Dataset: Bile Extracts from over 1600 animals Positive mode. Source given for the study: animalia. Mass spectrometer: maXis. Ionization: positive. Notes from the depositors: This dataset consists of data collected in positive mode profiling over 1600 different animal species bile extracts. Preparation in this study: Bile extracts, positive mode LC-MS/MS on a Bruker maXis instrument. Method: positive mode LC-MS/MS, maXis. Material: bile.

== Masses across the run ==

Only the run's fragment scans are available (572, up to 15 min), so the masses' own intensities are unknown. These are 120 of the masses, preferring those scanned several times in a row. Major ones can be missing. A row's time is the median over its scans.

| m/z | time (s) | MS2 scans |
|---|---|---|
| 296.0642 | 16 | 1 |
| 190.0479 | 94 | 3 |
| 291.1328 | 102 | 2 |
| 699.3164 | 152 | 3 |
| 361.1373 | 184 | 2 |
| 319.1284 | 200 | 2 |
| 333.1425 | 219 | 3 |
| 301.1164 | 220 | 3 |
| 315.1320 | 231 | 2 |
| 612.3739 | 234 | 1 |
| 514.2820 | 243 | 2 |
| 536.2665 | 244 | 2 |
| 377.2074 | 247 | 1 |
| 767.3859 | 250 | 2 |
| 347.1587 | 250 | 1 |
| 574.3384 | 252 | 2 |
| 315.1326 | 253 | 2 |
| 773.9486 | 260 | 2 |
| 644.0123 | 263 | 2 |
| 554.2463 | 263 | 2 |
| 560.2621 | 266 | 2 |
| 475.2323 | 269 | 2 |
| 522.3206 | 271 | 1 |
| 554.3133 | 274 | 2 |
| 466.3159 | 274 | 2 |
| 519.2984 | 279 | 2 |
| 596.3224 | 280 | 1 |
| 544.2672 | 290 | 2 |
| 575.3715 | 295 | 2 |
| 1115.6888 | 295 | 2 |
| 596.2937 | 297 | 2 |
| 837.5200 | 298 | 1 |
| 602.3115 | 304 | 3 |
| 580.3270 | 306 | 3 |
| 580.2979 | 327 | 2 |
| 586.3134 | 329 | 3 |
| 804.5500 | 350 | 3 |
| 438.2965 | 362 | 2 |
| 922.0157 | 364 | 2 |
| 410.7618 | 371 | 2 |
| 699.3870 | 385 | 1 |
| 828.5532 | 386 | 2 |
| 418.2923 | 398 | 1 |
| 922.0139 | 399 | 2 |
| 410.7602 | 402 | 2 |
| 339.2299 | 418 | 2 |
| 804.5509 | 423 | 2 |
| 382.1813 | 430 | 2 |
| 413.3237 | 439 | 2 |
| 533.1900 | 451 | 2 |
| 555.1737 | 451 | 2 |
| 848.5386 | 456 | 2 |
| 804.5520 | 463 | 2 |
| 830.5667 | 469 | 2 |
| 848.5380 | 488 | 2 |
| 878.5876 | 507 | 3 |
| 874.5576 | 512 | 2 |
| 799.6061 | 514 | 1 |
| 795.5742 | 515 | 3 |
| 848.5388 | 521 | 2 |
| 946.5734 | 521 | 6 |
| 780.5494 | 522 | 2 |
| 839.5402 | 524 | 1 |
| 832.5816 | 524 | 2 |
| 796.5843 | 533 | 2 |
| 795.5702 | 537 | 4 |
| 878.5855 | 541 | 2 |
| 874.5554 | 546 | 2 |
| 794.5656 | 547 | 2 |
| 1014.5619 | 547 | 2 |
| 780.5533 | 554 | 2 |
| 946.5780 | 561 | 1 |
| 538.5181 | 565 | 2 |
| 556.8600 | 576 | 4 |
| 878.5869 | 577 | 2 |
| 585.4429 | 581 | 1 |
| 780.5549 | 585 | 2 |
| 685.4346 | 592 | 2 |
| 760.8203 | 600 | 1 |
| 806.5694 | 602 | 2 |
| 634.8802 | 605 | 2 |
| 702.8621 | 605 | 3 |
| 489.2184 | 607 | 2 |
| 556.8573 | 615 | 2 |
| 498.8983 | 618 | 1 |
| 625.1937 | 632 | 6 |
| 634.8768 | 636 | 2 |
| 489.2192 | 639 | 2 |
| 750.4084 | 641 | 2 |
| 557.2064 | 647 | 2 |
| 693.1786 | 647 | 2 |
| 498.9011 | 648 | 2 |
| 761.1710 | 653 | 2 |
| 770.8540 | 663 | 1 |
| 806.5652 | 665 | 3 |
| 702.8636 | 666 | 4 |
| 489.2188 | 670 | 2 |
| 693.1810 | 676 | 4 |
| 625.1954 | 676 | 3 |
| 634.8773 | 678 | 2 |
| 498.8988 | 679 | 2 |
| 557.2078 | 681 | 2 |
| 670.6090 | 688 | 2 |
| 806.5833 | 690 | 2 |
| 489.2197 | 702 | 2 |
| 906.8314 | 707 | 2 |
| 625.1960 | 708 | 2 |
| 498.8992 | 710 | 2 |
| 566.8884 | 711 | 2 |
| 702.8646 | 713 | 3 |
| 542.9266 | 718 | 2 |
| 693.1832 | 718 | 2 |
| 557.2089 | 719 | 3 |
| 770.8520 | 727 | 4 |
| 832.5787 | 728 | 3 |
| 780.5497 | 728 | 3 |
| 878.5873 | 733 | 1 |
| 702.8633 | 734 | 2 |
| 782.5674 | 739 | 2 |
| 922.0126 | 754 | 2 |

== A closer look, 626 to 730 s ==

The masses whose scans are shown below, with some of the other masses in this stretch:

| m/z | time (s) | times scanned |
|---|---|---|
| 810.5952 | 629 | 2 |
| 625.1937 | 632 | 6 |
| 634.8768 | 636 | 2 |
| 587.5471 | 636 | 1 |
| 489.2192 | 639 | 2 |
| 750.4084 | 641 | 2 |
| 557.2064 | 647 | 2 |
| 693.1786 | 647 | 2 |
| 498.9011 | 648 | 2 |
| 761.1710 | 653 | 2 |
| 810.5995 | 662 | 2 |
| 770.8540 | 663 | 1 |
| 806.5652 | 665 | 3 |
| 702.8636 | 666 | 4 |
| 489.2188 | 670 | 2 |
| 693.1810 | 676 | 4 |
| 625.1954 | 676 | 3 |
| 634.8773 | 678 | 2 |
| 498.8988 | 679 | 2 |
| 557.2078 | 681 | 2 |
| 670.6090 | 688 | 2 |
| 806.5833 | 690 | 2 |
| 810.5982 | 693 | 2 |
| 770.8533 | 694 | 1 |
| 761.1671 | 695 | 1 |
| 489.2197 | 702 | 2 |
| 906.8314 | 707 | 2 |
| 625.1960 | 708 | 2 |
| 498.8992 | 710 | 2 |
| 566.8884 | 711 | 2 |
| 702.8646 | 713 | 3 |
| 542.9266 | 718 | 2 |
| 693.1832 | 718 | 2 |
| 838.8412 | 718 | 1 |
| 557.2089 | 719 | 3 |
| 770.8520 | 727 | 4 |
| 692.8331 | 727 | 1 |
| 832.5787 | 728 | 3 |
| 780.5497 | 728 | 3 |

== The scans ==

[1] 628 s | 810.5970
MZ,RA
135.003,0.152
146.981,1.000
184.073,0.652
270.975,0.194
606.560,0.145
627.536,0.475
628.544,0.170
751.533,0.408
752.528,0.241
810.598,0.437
Ion formula probably C46H85NO8P+.

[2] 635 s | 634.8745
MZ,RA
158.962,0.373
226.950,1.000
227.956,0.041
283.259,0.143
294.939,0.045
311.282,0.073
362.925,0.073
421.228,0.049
Reads as salt cluster ion. Estimated probability 0.80.

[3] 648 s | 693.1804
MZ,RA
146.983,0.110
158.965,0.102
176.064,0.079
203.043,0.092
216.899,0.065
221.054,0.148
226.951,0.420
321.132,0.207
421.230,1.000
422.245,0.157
Unknown.

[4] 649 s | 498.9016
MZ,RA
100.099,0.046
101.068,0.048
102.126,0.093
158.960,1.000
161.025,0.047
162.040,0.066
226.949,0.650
Reads as salt cluster ion. Estimated probability 0.80.

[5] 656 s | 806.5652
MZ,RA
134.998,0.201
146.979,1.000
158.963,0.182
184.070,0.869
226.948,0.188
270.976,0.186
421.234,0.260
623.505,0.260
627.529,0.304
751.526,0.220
Ion formula probably C46H81NO8P+.

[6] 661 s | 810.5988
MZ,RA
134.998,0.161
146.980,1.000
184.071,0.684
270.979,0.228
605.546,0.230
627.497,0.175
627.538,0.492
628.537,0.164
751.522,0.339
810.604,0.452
Ion formula probably C46H85NO8P+. Estimated probability 0.78. Class: Glycerophospholipids.
Peaks: 751.522 = C43H76O8P+ (loss of C3H9N) | 605.546 = C39H73O4+ | 184.071 = C5H15NO4P+

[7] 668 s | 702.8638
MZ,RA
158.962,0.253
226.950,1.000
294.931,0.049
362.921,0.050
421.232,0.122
Reads as salt cluster ion. Estimated probability 0.64.

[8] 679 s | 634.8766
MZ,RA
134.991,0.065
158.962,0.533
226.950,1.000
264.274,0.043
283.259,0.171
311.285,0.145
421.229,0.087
Reads as salt cluster ion. Estimated probability 0.80.

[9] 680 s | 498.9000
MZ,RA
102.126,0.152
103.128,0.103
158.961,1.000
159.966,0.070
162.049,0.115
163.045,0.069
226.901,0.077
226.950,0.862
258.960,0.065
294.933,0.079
Reads as salt cluster ion. A better scan would help confirm this. Estimated probability 0.78.

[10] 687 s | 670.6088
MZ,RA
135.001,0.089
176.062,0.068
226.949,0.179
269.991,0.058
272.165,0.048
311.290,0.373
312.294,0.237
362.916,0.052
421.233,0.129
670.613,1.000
Reads as inorganic or metal-containing ion. A better scan would help confirm this. Estimated probability 0.78.

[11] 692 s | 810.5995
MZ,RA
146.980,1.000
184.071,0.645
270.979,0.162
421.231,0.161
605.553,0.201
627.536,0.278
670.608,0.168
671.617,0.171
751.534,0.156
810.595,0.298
Ion formula probably C46H85NO8P+.

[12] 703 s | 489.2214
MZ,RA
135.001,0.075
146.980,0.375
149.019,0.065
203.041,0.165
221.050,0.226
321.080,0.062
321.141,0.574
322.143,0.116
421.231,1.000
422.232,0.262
Candidate ion formulas, none certain: C26H37N2O3S2+, score 0.09.

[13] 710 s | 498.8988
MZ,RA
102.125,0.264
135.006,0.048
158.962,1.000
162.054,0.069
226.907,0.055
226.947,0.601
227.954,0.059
Reads as salt cluster ion. Estimated probability 0.80.

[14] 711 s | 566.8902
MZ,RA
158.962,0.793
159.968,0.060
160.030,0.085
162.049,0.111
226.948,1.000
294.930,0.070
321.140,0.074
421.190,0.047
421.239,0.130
Reads as salt cluster ion. Estimated probability 0.86.

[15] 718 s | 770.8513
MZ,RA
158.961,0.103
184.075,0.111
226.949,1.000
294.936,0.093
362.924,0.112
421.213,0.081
Reads as salt cluster ion. Estimated probability 0.90.

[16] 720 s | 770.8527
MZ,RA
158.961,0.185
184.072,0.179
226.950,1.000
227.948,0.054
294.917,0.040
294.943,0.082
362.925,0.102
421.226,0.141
Reads as salt cluster ion. Estimated probability 0.90.

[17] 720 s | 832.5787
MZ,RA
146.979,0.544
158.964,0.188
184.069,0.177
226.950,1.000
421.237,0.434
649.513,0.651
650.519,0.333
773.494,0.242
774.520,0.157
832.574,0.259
Ion formula probably C46H84NNaO8P+.

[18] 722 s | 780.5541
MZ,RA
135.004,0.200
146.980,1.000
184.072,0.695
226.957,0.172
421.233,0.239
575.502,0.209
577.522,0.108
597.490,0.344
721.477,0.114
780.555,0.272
Ion formula probably C44H79NO8P+.

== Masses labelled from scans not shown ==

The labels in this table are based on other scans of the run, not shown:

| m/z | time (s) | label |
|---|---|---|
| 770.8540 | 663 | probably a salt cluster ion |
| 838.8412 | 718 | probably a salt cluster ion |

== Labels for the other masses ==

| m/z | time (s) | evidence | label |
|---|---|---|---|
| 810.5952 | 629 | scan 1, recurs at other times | tentatively C46H85NO8P+ (perhaps background, or a peak's tail) |
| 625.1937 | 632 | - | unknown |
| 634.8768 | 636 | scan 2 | probably a salt cluster ion |
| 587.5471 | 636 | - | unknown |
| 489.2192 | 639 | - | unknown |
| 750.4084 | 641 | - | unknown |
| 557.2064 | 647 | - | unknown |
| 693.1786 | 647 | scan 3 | unknown |
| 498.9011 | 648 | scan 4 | probably a salt cluster ion |
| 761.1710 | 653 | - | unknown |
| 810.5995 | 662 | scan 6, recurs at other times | tentatively C46H85NO8P+ (perhaps background, or a peak's tail) |
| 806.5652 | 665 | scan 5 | tentatively C46H81NO8P+ |
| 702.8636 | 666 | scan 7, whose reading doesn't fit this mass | unknown |
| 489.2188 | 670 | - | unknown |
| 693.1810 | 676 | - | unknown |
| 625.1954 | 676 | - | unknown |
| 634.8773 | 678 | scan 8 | probably a salt cluster ion |
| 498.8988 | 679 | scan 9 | probably a salt cluster ion |
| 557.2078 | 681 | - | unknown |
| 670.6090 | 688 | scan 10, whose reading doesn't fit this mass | unknown |
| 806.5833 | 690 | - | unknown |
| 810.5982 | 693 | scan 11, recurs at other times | tentatively C46H85NO8P+ (perhaps background, or a peak's tail) |
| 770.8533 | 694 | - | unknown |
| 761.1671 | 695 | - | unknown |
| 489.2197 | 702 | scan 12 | unknown |
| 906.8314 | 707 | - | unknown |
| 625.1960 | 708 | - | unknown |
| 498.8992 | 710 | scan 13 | probably a salt cluster ion |
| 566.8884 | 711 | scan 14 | probably a salt cluster ion |
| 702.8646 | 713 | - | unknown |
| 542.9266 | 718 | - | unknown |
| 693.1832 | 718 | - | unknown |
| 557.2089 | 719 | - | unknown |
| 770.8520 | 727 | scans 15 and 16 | probably a salt cluster ion |
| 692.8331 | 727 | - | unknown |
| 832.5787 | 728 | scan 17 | tentatively C46H84NNaO8P+ |
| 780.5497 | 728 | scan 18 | tentatively C44H79NO8P+ |